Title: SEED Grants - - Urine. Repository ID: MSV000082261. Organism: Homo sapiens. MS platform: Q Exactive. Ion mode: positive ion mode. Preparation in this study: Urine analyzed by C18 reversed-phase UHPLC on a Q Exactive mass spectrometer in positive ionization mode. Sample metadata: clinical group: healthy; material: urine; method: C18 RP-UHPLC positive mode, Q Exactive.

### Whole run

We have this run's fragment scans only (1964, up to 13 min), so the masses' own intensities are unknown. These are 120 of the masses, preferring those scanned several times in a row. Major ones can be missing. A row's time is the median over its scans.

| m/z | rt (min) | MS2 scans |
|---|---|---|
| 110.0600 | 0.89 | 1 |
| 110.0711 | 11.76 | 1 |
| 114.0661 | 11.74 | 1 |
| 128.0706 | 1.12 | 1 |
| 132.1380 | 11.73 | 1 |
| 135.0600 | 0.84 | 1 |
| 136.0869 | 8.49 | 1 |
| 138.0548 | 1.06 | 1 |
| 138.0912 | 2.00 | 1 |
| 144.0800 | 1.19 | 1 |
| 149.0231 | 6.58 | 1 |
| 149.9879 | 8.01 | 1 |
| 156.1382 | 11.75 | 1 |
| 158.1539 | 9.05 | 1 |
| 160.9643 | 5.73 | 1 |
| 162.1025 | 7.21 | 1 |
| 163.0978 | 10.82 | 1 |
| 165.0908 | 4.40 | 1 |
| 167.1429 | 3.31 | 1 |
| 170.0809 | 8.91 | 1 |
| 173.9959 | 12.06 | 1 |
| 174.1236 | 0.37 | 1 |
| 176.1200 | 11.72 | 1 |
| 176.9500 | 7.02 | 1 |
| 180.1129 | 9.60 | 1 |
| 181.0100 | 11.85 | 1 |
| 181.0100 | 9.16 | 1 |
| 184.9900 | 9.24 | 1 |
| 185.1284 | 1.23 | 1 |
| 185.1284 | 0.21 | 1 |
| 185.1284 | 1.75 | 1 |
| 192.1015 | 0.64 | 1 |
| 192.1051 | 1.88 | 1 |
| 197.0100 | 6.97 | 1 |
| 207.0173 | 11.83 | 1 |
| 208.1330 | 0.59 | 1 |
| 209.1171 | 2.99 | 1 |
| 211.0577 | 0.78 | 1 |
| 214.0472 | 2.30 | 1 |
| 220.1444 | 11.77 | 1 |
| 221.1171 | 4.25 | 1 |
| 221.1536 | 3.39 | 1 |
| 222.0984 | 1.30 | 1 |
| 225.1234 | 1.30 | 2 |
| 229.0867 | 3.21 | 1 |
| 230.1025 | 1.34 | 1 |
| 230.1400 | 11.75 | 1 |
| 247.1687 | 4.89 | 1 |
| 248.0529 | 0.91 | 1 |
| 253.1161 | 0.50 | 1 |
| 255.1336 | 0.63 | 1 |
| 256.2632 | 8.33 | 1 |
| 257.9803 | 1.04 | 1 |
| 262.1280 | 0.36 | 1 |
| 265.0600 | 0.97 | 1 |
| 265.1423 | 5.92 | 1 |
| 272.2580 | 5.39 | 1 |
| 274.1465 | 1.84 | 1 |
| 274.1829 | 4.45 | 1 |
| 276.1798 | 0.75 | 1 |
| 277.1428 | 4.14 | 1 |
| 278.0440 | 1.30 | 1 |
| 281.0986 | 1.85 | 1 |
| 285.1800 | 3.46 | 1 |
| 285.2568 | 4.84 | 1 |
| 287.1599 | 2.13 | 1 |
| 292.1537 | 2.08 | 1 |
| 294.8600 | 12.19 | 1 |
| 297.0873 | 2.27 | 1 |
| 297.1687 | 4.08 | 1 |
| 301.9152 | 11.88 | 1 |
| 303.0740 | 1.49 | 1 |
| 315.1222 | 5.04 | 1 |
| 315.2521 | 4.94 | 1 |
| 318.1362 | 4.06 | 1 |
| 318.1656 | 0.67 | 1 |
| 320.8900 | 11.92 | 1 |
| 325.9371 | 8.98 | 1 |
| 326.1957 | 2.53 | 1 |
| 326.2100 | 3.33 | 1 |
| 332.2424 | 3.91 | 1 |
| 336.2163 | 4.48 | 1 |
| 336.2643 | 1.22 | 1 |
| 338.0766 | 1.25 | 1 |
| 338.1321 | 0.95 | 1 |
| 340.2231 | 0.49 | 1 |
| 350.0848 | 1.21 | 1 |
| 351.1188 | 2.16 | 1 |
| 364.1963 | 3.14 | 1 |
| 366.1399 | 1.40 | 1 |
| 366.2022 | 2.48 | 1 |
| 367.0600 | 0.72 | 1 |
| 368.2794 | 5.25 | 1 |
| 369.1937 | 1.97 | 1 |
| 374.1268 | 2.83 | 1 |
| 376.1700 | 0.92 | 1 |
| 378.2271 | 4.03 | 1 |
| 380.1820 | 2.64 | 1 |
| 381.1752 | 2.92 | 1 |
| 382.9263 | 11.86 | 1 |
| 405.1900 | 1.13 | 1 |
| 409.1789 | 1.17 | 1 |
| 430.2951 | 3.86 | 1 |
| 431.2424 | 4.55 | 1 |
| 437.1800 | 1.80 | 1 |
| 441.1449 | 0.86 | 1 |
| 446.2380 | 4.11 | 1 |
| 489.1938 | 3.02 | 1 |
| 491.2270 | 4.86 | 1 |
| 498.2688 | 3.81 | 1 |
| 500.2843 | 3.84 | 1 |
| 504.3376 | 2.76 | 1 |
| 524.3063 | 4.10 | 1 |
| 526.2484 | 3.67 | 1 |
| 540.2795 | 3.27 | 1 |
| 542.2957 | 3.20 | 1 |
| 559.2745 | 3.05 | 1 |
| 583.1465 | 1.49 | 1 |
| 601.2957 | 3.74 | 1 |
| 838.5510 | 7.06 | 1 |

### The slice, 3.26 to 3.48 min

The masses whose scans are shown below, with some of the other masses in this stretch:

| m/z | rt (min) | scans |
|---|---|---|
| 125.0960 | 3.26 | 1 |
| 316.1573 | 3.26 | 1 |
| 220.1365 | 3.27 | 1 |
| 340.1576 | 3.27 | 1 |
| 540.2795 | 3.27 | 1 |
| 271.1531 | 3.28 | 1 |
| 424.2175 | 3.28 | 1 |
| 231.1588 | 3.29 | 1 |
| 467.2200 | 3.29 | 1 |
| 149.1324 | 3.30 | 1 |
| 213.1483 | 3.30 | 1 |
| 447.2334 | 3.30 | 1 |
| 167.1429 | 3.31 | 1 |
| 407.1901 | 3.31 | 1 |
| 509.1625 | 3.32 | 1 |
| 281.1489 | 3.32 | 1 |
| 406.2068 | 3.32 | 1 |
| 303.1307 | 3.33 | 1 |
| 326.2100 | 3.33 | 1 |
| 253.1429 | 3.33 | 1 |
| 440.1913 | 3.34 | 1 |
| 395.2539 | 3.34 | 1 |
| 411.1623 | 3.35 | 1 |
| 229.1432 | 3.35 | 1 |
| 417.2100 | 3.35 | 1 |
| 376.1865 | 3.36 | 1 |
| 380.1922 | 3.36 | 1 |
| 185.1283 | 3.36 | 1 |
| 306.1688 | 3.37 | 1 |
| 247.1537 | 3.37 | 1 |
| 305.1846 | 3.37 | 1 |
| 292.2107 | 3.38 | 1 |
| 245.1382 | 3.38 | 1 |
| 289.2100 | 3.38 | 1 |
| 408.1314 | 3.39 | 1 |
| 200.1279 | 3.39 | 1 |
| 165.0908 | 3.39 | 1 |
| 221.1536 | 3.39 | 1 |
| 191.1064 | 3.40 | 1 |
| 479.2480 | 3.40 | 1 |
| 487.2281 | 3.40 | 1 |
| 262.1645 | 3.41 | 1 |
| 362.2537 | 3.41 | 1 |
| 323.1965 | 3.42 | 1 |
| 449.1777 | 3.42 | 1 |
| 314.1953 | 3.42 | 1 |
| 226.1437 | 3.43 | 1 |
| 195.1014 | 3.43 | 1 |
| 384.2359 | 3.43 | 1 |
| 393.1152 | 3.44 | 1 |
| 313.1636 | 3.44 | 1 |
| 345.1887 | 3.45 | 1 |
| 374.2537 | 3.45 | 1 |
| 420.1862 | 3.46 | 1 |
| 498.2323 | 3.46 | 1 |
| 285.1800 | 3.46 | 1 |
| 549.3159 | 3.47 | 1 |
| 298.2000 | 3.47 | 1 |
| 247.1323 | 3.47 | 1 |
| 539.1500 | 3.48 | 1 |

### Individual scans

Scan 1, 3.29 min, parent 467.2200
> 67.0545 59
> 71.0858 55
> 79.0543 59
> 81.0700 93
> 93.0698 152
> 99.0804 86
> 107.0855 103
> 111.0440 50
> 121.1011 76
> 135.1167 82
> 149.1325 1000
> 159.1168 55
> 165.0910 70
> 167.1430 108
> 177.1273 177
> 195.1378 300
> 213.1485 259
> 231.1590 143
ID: Ion formula probably C19H35N2O11+.
Fragment ions:
- 67.0545: C5H7+
- 71.0858: C5H11+
- 79.0543: C6H7+
- 81.0700: C6H9+
- 93.0698: C7H9+
- 99.0804: C6H11O+
- 107.0855: C8H11+
- 111.0440: C6H7O2+
- 121.1011: C9H13+
- 135.1167: C10H15+
- 149.1325: C11H17+
- 159.1168: C12H15+
- 165.0910: C10H13O2+
- 167.1430: C11H19O+
- 177.1273: C12H17O+
- 195.1378: C12H19O2+
- 213.1485: C12H21O3+
- 231.1590: C12H23O4+

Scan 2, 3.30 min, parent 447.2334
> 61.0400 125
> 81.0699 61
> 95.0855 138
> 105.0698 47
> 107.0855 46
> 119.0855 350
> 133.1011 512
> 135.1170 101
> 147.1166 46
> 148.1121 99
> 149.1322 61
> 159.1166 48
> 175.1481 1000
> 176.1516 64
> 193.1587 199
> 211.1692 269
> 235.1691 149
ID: Ion formula probably C20H35N2O9+. Another ion of the same compound would help confirm this.
Fragment ions:
- 81.0699: C6H9+
- 95.0855: C7H11+
- 105.0698: C8H9+
- 107.0855: C8H11+
- 119.0855: C9H11+
- 133.1011: C10H13+
- 135.1170: C10H15+
- 147.1166: C11H15+
- 148.1121: C10H14N+
- 149.1322: C11H17+
- 159.1166: C12H15+
- 175.1481: C13H19+
- 193.1587: C13H21O+
- 211.1692: C13H23O2+
- 235.1691: C15H23O2+

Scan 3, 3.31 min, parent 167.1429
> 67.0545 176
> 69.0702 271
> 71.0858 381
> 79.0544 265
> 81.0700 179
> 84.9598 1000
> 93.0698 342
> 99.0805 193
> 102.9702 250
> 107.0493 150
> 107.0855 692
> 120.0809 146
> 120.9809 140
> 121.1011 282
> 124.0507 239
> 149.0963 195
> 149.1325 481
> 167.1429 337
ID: Losses from the precursor: H2O to 149.1325, C2H6O to 121.1011, C5H8 to 99.0805. Fragments with one fitting formula: 149.1325 C11H17+, 121.1011 C9H13+, 107.0855 C8H11+, 99.0805 C6H11O+, 93.0698 C7H9+, 81.0700 C6H9+, 79.0544 C6H7+, 71.0858 C5H11+, 69.0702 C5H9+, 67.0545 C5H7+.

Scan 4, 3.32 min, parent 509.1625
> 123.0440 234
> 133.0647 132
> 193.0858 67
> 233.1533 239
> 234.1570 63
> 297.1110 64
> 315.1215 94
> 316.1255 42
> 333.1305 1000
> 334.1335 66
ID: Losses from the precursor: C6H8O6 to 333.1305. Fragments with one fitting formula: 123.0440 C7H7O2+. Tentative formulas, best first: C19H29N2O14+ 0.16.

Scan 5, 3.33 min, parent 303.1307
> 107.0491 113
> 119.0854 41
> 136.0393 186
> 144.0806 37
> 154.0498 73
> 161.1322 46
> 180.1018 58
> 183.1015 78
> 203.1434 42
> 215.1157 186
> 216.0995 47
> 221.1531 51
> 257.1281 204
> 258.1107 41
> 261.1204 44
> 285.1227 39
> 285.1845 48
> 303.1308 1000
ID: Composition C14H20N2NaO4+; not identified further. Likely class: Carboxylic acids and derivatives. Another ion of the same compound would help confirm this.
Fragment ions:
- 107.0491: C7H7O+
- 119.0854: C9H11+
- 136.0393: C7H6NO2+
- 144.0806: C10H10N+
- 154.0498: C7H8NO3+
- 161.1322: C12H17+
- 180.1018: C10H14NO2+
- 183.1015: C10H15O3+
- 215.1157: C11H16N2NaO+ (C3H4O3 lost)
- 216.0995: C11H15NNaO2+ (C3H5NO2 lost)
- 258.1107: C13H17NNaO3+ (CH3NO lost)
- 261.1204: C12H18N2NaO3+ (C2H2O lost)
- 303.1308: C14H20N2NaO4+ precursor

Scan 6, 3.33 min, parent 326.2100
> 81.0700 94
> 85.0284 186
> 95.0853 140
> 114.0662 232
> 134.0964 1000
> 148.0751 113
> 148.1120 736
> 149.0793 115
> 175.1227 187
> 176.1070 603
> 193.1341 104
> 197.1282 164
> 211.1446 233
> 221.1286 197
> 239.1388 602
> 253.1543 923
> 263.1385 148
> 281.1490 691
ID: Fragments with one fitting formula: 148.1120 C10H14N+, 134.0964 C9H12N+, 114.0662 C4H8N3O+, 95.0853 C7H11+, 85.0284 C4H5O2+, 81.0700 C6H9+.

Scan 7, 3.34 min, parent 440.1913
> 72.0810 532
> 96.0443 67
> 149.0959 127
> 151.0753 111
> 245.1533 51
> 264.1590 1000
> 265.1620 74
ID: Likely formula C21H29NO9 ([M+H]+, ion C21H30NO9+). Likely class: Organooxygen compounds.
Fragment ions:
- 72.0810: C4H10N+
- 96.0443: C5H6NO+
- 149.0959: C10H13O+
- 151.0753: C9H11O2+
- 245.1533: C16H21O2+
- 264.1590: C15H22NO3+

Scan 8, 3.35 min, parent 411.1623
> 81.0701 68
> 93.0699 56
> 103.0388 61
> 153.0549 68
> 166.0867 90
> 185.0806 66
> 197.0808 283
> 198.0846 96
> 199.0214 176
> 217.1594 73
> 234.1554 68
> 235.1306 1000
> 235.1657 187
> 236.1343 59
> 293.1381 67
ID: Likely formula C18H28O9 ([M+Na]+, ion C18H28NaO9+).
Fragment ions:
- 81.0701: C6H9+
- 93.0699: C7H9+
- 103.0388: C4H7O3+
- 153.0549: C8H9O3+
- 185.0806: C9H13O4+
- 197.0808: C10H13O4+
- 199.0214: C6H8NaO6+
- 217.1594: C15H21O+
- 235.1306: C12H20NaO3+
- 293.1381: C16H21O5+

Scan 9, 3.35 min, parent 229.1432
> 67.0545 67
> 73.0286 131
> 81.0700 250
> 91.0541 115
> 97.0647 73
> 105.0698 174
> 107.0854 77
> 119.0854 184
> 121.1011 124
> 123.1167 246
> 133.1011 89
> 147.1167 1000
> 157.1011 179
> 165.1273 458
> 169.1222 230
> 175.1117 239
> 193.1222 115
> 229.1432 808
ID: Composition C12H21O4+; not identified further.
Fragment ions:
- 67.0545: C5H7+
- 73.0286: C3H5O2+
- 81.0700: C6H9+
- 91.0541: C7H7+
- 97.0647: C6H9O+
- 105.0698: C8H9+
- 107.0854: C8H11+
- 119.0854: C9H11+
- 121.1011: C9H13+
- 123.1167: C9H15+
- 133.1011: C10H13+
- 147.1167: C11H15+
- 157.1011: C12H13+
- 165.1273: C11H17O+ (CH2O2 + H2O lost)
- 169.1222: C10H17O2+ (C2H4O2 lost)
- 175.1117: C12H15O+ (3 H2O lost)
- 193.1222: C12H17O2+ (2 H2O lost)
- 229.1432: C12H21O4+ precursor

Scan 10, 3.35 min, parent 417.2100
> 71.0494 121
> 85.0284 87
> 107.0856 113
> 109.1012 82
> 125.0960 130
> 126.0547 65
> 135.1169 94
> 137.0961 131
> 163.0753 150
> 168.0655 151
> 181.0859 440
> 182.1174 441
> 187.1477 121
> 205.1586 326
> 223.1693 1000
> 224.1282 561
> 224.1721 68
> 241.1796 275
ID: Ion formula probably C20H33O9+. A better scan would help confirm this.
Fragment ions:
- 71.0494: C4H7O+
- 85.0284: C4H5O2+
- 107.0856: C8H11+
- 109.1012: C8H13+
- 125.0960: C8H13O+
- 135.1169: C10H15+
- 137.0961: C9H13O+
- 163.0753: C10H11O2+
- 181.0859: C10H13O3+
- 187.1477: C14H19+
- 205.1586: C14H21O+
- 223.1693: C14H23O2+
- 241.1796: C14H25O3+

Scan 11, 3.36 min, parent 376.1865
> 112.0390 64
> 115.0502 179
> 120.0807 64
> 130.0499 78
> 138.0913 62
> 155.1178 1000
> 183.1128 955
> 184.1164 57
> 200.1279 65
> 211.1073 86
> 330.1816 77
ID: Likely formula C19H25N3O5 ([M+H]+, ion C19H26N3O5+). Likely class: Carboxylic acids and derivatives.
Fragment ions:
- 112.0390: C5H6NO2+
- 115.0502: C4H7N2O2+
- 120.0807: C8H10N+
- 130.0499: C5H8NO3+
- 138.0913: C8H12NO+
- 155.1178: C8H15N2O+
- 183.1128: C9H15N2O2+
- 200.1279: C10H18NO3+
- 211.1073: C10H15N2O3+
- 330.1816: C18H24N3O3+ (CH2O2 lost)

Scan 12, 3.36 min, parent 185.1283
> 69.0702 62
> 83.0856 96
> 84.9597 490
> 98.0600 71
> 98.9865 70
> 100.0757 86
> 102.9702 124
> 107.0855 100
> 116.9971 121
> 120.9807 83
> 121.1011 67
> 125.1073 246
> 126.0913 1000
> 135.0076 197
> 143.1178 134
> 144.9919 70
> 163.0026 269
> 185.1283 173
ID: Likely formula C9H16N2O2 ([M+H]+, ion C9H17N2O2+).
Fragment ions:
- 69.0702: C5H9+
- 83.0856: C6H11+
- 98.0600: C5H8NO+ (C4H9NO lost)
- 100.0757: C5H10NO+ (C4H7NO lost)
- 107.0855: C8H11+ (CH6N2O2 lost)
- 125.1073: C7H13N2+ (C2H4O2 lost)
- 126.0913: C7H12NO+ (C2H5NO lost)
- 143.1178: C7H15N2O+ (C2H2O lost)
- 185.1283: C9H17N2O2+ precursor
Candidates for C9H16N2O2 [M+H]+, with the chance of each:
- N-[3-(2-oxopyrrolidin-1-yl)propyl]acetamide, CC(=O)NCCCN1CCCC1=O (0.46)
- none of these (0.54)

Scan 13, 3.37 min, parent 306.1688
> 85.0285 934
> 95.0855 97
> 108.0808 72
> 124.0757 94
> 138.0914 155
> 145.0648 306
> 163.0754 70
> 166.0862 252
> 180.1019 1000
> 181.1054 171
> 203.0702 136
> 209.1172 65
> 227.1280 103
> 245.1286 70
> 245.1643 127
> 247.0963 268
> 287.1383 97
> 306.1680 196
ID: Composition C17H24NO4+; not identified further.
Fragment ions:
- 85.0285: C4H5O2+
- 95.0855: C7H11+
- 108.0808: C7H10N+
- 124.0757: C7H10NO+
- 138.0914: C8H12NO+
- 145.0648: C10H9O+
- 163.0754: C10H11O2+
- 166.0862: C9H12NO2+
- 180.1019: C10H14NO2+
- 203.0702: C12H11O3+
- 209.1172: C12H17O3+ (C5H7NO lost)
- 227.1280: C12H19O4+ (C5H5N lost)
- 247.0963: C14H15O4+ (C3H9N lost)
- 306.1680: C17H24NO4+ precursor

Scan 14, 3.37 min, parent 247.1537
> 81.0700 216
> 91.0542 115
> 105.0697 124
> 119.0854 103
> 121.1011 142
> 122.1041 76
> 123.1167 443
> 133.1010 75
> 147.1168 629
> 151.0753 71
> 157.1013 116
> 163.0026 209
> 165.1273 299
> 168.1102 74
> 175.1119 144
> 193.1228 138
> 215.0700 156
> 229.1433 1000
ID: Likely formula C12H22O5 ([M+H]+, ion C12H23O5+).
Fragment ions:
- 81.0700: C6H9+
- 91.0542: C7H7+
- 105.0697: C8H9+
- 119.0854: C9H11+
- 121.1011: C9H13+
- 123.1167: C9H15+
- 133.1010: C10H13+
- 147.1168: C11H15+
- 151.0753: C9H11O2+
- 157.1013: C12H13+
- 165.1273: C11H17O+
- 175.1119: C12H15O+
- 193.1228: C12H17O2+ (3 H2O lost)
- 229.1433: C12H21O4+ (H2O lost)

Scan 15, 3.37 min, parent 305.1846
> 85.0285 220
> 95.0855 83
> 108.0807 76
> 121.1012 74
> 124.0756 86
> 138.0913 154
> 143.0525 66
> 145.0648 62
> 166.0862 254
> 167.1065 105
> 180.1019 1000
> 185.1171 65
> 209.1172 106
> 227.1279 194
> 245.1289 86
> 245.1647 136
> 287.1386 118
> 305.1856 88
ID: Ion formula probably C17H25N2O3+. A better scan would help confirm this.
Fragment ions:
- 85.0285: C4H5O2+
- 95.0855: C7H11+
- 108.0807: C7H10N+
- 121.1012: C9H13+
- 124.0756: C7H10NO+
- 138.0913: C8H12NO+
- 145.0648: C10H9O+
- 166.0862: C9H12NO2+
- 167.1065: C10H15O2+
- 180.1019: C10H14NO2+
- 185.1171: C10H17O3+
- 209.1172: C12H17O3+ (C5H8N2 lost)
- 245.1289: C14H17N2O2+ (C3H8O lost)
- 245.1647: C15H21N2O+ (C2H4O2 lost)
- 305.1856: C17H25N2O3+ precursor

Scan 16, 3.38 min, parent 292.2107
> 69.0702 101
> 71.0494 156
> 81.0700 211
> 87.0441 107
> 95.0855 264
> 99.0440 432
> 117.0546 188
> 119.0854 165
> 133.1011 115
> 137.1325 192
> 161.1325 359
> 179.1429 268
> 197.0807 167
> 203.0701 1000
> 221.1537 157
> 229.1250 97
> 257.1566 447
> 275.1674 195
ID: Ion formula probably C14H30NO5+. A better scan would help confirm this.
Fragment ions:
- 69.0702: C5H9+
- 71.0494: C4H7O+
- 81.0700: C6H9+
- 87.0441: C4H7O2+
- 95.0855: C7H11+
- 99.0440: C5H7O2+
- 117.0546: C5H9O3+
- 119.0854: C9H11+
- 133.1011: C10H13+
- 137.1325: C10H17+
- 161.1325: C12H17+
- 179.1429: C12H19O+
- 221.1537: C14H21O2+

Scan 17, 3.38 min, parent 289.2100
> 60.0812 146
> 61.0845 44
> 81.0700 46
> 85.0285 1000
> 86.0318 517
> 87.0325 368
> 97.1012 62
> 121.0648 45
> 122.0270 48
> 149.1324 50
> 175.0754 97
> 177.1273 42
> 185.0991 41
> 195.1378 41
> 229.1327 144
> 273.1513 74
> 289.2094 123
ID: Fragments with one fitting formula: 85.0285 C4H5O2+, 60.0812 C3H10N+. Often a marker: 85.0285 (the acylcarnitine marker); isomers are possible.

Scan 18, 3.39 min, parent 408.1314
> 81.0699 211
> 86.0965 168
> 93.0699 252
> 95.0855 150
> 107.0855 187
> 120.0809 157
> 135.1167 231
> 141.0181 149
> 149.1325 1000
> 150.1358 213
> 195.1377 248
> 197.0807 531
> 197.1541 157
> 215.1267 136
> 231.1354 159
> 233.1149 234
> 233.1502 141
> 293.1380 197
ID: Fragments with one fitting formula: 149.1325 C11H17+, 135.1167 C10H15+, 120.0809 C8H10N+, 107.0855 C8H11+, 95.0855 C7H11+, 93.0699 C7H9+, 86.0965 C5H12N+, 81.0699 C6H9+. Often a marker: 120.0809 (phenylalanine immonium), 86.0965 (leucine or isoleucine immonium); isomers are possible. Tentative formulas, best first: C19H23ClN3O5+ 0.43.

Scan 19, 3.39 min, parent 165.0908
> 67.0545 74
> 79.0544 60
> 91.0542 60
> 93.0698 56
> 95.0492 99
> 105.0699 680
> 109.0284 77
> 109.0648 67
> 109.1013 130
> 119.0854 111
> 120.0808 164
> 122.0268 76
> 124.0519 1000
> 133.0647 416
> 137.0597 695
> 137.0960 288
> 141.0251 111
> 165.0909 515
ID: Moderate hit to Eugenol, C=CCc1ccc(O)c(OC)c1; C10H12O2 as [M+H]+. The formula is firmer than the structure. Class: Phenols.
Fragment ions:
- 105.0699: C8H9+ (C2H4O2 lost)
- 109.0284: C6H5O2+ (C4H8 lost)
- 124.0519: C7H8O2+•
- 133.0647: C9H9O+ (CH4O lost)
- 137.0597: C8H9O2+ (C2H4 lost)
- 165.0909: C10H13O2+ precursor

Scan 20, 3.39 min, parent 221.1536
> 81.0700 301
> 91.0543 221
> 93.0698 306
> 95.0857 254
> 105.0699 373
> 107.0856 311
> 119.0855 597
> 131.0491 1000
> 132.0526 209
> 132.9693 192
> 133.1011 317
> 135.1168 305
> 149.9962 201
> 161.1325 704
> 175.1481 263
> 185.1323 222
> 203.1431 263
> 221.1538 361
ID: Composition C14H21O2+; not identified further.
Fragment ions:
- 81.0700: C6H9+
- 91.0543: C7H7+
- 93.0698: C7H9+
- 95.0857: C7H11+
- 105.0699: C8H9+
- 107.0856: C8H11+
- 119.0855: C9H11+
- 133.1011: C10H13+ (C4H8O2 lost)
- 135.1168: C10H15+ (C4H6O2 lost)
- 161.1325: C12H17+ (C2H4O2 lost)
- 175.1481: C13H19+ (CH2O2 lost)
- 185.1323: C14H17+ (2 H2O lost)
- 203.1431: C14H19O+ (H2O lost)
- 221.1538: C14H21O2+ precursor

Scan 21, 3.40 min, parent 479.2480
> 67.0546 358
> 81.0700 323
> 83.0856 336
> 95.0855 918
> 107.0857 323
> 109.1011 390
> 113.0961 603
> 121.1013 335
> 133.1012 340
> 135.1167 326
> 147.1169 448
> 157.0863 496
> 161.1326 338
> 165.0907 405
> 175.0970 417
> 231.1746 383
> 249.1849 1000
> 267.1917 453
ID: Ion formula probably C22H39O11+. A better scan would help confirm this.
Fragment ions:
- 67.0546: C5H7+
- 81.0700: C6H9+
- 83.0856: C6H11+
- 95.0855: C7H11+
- 107.0857: C8H11+
- 109.1011: C8H13+
- 113.0961: C7H13O+
- 121.1013: C9H13+
- 133.1012: C10H13+
- 135.1167: C10H15+
- 147.1169: C11H15+
- 157.0863: C8H13O3+
- 161.1326: C12H17+
- 165.0907: C10H13O2+
- 175.0970: C8H15O4+
- 231.1746: C16H23O+
- 249.1849: C16H25O2+

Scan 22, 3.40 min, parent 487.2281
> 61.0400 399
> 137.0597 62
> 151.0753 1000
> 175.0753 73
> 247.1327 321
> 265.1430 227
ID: Ion formula probably C22H35N2O10+. Another ion of the same compound would help confirm this.
Fragment ions:
- 137.0597: C8H9O2+
- 151.0753: C9H11O2+
- 175.0753: C11H11O2+
- 247.1327: C15H19O3+
- 265.1430: C15H21O4+

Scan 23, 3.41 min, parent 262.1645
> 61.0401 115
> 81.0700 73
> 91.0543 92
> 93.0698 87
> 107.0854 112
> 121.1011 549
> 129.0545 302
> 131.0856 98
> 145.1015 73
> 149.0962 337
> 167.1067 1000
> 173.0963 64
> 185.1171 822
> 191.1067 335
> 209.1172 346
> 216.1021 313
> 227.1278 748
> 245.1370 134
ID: Likely formula C12H20O5 ([M+NH4]+, ion C12H24NO5+).
Fragment ions:
- 81.0700: C6H9+
- 91.0543: C7H7+
- 93.0698: C7H9+
- 107.0854: C8H11+
- 121.1011: C9H13+
- 129.0545: C6H9O3+
- 131.0856: C10H11+
- 145.1015: C11H13+
- 149.0962: C10H13O+
- 167.1067: C10H15O2+
- 173.0963: C12H13O+
- 185.1171: C10H17O3+ (C2H7NO2 lost)
- 191.1067: C12H15O2+
- 209.1172: C12H17O3+ (2 H2O + NH3 lost)
- 227.1278: C12H19O4+ (H2O + NH3 lost)

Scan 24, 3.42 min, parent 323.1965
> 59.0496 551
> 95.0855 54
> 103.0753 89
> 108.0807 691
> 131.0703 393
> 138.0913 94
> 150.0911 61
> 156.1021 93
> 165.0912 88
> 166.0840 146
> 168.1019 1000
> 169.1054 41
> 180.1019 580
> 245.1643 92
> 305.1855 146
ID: Ion formula probably C17H27N2O4+.
Fragment ions:
- 59.0496: C3H7O+
- 95.0855: C7H11+
- 103.0753: C5H11O2+
- 108.0807: C7H10N+
- 131.0703: C6H11O3+
- 138.0913: C8H12NO+
- 150.0911: C9H12NO+
- 156.1021: C8H14NO2+
- 165.0912: C10H13O2+
- 168.1019: C9H14NO2+
- 180.1019: C10H14NO2+
- 245.1643: C15H21N2O+ (C2H6O3 lost)
- 305.1855: C17H25N2O3+ (H2O lost)

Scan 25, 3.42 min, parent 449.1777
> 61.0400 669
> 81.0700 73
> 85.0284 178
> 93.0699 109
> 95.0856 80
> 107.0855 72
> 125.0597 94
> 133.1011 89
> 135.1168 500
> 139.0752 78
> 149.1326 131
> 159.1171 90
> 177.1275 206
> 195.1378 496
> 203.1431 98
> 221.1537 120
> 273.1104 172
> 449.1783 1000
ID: Likely formula C21H30O9 ([M+Na]+, ion C21H30NaO9+). Another ion of the same compound would help confirm this.
Fragment ions:
- 81.0700: C6H9+
- 85.0284: C4H5O2+
- 93.0699: C7H9+
- 95.0856: C7H11+
- 107.0855: C8H11+
- 125.0597: C7H9O2+
- 133.1011: C10H13+
- 135.1168: C10H15+
- 139.0752: C8H11O2+
- 149.1326: C11H17+
- 159.1171: C12H15+
- 177.1275: C12H17O+
- 195.1378: C12H19O2+
- 203.1431: C14H19O+
- 221.1537: C14H21O2+
- 273.1104: C14H18NaO4+
- 449.1783: C21H30NaO9+ precursor

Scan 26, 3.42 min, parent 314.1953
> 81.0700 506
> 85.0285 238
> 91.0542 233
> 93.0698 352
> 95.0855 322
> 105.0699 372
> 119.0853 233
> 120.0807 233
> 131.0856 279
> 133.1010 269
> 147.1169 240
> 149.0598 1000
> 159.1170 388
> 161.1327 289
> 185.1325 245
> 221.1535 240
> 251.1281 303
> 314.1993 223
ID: Formula only (level 4): C16H27NO5, [M+H]+.
Fragment ions:
- 81.0700: C6H9+
- 85.0285: C4H5O2+
- 91.0542: C7H7+
- 93.0698: C7H9+
- 95.0855: C7H11+
- 105.0699: C8H9+
- 119.0853: C9H11+
- 120.0807: C8H10N+
- 131.0856: C10H11+
- 133.1010: C10H13+
- 147.1169: C11H15+
- 149.0598: C9H9O2+
- 159.1170: C12H15+
- 161.1327: C12H17+
- 185.1325: C14H17+
- 221.1535: C14H21O2+ (C2H7NO3 lost)
- 251.1281: C14H19O4+
- 314.1993: C16H28NO5+ precursor

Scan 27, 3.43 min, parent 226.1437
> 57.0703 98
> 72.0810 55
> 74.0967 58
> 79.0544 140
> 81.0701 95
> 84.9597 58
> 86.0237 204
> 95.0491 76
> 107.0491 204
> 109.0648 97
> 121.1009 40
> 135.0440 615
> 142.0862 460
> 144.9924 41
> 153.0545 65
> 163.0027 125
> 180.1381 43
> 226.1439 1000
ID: Composition C12H20NO3+; not identified further.
Fragment ions:
- 57.0703: C4H9+
- 72.0810: C4H10N+
- 74.0967: C4H12N+
- 79.0544: C6H7+
- 81.0701: C6H9+
- 86.0237: C3H4NO2+
- 95.0491: C6H7O+
- 107.0491: C7H7O+
- 109.0648: C7H9O+
- 121.1009: C9H13+
- 142.0862: C7H12NO2+ (C5H8O lost)
- 153.0545: C8H9O3+ (C4H11N lost)
- 180.1381: C11H18NO+ (CH2O2 lost)
- 226.1439: C12H20NO3+ precursor

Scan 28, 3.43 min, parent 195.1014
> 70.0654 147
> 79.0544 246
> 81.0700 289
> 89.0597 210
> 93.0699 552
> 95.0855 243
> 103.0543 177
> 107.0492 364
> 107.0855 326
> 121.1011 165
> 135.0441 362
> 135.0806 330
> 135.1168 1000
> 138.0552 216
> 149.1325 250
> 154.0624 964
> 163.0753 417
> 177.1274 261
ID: Losses from the precursor: CH4O to 163.0753, C2H4O2 to 135.0806, C2H2O3 to 121.1011. Fragments with one fitting formula: 138.0552 C7H8NO2+, 135.1168 C10H15+, 135.0806 C9H11O+, 121.1011 C9H13+, 107.0855 C8H11+, 107.0492 C7H7O+, 103.0543 C8H7+, 95.0855 C7H11+, 93.0699 C7H9+, 89.0597 C4H9O2+, 81.0700 C6H9+, 79.0544 C6H7+, 70.0654 C4H8N+. Often a marker: 89.0597 (polyethylene glycol unit); isomers are possible.

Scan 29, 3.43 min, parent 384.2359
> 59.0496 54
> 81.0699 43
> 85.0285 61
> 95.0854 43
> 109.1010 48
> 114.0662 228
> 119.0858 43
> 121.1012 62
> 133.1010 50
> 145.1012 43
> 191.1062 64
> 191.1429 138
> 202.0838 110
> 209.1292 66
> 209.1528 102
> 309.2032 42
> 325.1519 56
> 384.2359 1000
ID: Likely formula C18H35NO6 ([M+Na]+, ion C18H35NNaO6+). Likely class: Carboxylic acids and derivatives. Another ion of the same compound would help confirm this.
Fragment ions:
- 59.0496: C3H7O+
- 81.0699: C6H9+
- 85.0285: C4H5O2+
- 95.0854: C7H11+
- 109.1010: C8H13+
- 119.0858: C9H11+
- 121.1012: C9H13+
- 133.1010: C10H13+
- 145.1012: C11H13+
- 191.1062: C12H15O2+
- 191.1429: C13H19O+
- 209.1528: C13H21O2+
- 309.2032: C16H30NaO4+ (C2H5NO2 lost)
- 384.2359: C18H35NNaO6+ precursor

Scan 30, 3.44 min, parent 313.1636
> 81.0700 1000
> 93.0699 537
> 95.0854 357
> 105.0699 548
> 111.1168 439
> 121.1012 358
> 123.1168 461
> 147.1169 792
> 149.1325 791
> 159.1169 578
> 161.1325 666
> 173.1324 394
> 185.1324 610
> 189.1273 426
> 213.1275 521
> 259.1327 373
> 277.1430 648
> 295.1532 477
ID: Ion formula probably C16H25O6+.
Fragment ions:
- 81.0700: C6H9+
- 93.0699: C7H9+
- 95.0854: C7H11+
- 105.0699: C8H9+
- 111.1168: C8H15+
- 121.1012: C9H13+
- 123.1168: C9H15+
- 147.1169: C11H15+
- 149.1325: C11H17+
- 159.1169: C12H15+
- 161.1325: C12H17+
- 173.1324: C13H17+
- 185.1324: C14H17+
- 189.1273: C13H17O+
- 213.1275: C15H17O+
- 259.1327: C16H19O3+ (3 H2O lost)
- 277.1430: C16H21O4+ (2 H2O lost)
- 295.1532: C16H23O5+ (H2O lost)

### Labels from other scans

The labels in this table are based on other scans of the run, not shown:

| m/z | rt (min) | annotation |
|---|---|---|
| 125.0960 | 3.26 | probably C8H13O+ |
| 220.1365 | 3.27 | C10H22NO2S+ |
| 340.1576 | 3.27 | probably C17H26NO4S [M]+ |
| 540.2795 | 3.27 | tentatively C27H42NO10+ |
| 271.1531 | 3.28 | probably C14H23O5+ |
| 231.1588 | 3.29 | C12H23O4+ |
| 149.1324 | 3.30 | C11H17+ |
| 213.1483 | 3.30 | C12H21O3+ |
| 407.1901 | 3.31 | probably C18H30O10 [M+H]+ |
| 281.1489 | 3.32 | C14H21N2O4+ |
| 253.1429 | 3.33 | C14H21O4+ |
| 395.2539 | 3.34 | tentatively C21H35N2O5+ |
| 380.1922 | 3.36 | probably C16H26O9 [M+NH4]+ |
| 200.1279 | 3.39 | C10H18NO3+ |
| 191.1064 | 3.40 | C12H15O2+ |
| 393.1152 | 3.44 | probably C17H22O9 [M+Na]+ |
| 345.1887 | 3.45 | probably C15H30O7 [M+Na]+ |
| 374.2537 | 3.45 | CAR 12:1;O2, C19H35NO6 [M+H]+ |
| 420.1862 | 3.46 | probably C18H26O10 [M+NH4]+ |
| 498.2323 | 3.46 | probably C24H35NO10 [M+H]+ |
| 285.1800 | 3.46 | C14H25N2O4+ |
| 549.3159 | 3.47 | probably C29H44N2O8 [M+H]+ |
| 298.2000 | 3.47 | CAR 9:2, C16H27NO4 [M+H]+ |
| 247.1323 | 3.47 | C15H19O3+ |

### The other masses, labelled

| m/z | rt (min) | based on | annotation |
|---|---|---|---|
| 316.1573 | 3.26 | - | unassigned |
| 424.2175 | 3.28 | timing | probably [M+NH4]+ of the molecule that gives 407.1901 (C18H30O10) |
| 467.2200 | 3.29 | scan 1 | tentatively C19H35N2O11+ |
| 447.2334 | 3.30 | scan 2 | tentatively C20H35N2O9+ |
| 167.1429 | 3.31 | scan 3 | unassigned |
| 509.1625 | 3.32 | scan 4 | unassigned |
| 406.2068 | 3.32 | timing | probably [M+NH4]+ of the molecule that gives 411.1623 (C18H28O9) |
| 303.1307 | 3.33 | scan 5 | probably C14H20N2NaO4+ |
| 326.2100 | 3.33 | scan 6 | unassigned |
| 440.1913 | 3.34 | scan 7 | probably C21H29NO9 [M+H]+ |
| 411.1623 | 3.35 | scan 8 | probably C18H28O9 [M+Na]+ |
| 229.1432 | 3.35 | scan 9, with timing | probably [M+H-H2O]+ of the molecule that gives 247.1537 (C12H22O5) |
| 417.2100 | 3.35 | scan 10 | tentatively C20H33O9+ |
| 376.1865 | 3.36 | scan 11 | probably C19H25N3O5 [M+H]+ |
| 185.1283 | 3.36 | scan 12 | probably C9H16N2O2 [M+H]+ |
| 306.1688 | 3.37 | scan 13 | C17H24NO4+ |
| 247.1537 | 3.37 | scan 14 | probably C12H22O5 [M+H]+ |
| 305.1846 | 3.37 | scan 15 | tentatively C17H25N2O3+ |
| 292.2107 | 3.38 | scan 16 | tentatively C14H30NO5+ |
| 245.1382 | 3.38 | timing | probably [M+H]+ of the molecule that gives 262.1645 (C12H20O5) |
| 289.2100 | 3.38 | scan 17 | unassigned |
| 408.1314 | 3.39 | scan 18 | unassigned |
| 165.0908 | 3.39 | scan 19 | tentatively Eugenol or an isomer, C10H12O2 [M+H]+ |
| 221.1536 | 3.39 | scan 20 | C14H21O2+ |
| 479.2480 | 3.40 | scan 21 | tentatively C22H39O11+ |
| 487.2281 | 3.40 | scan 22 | tentatively C22H35N2O10+ |
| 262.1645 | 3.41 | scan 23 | probably C12H20O5 [M+NH4]+ |
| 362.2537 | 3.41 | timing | probably [M+H]+ of the molecule that gives 384.2359 (C18H35NO6) |
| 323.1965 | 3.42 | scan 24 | tentatively C17H27N2O4+ |
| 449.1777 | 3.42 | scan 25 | probably C21H30O9 [M+Na]+ |
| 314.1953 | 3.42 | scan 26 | probably C16H27NO5 [M+H]+ |
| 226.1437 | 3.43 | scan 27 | C12H20NO3+ |
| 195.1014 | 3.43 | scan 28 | unassigned |
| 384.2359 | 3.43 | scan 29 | probably C18H35NO6 [M+Na]+ |
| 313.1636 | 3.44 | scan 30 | tentatively C16H25O6+ |
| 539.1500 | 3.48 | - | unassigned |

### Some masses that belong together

- At 3.31 min, 2 masses probably come from one molecule, C18H30O10: 407.1901 [M+H]+ and 424.2175 [M+NH4]+.
- At 3.35 min, 2 masses probably come from one molecule, C18H28O9: 411.1623 [M+Na]+ and 406.2068 [M+NH4]+.
- At 3.37 min, 2 masses probably come from one molecule, C12H22O5: 247.1537 [M+H]+ and 229.1432 [M+H-H2O]+.
- At 3.41 min, 2 masses probably come from one molecule, C12H20O5: 262.1645 [M+NH4]+ and 245.1382 [M+H]+.
- At 3.43 min, 2 masses probably come from one molecule, C18H35NO6: 384.2359 [M+Na]+ and 362.2537 [M+H]+.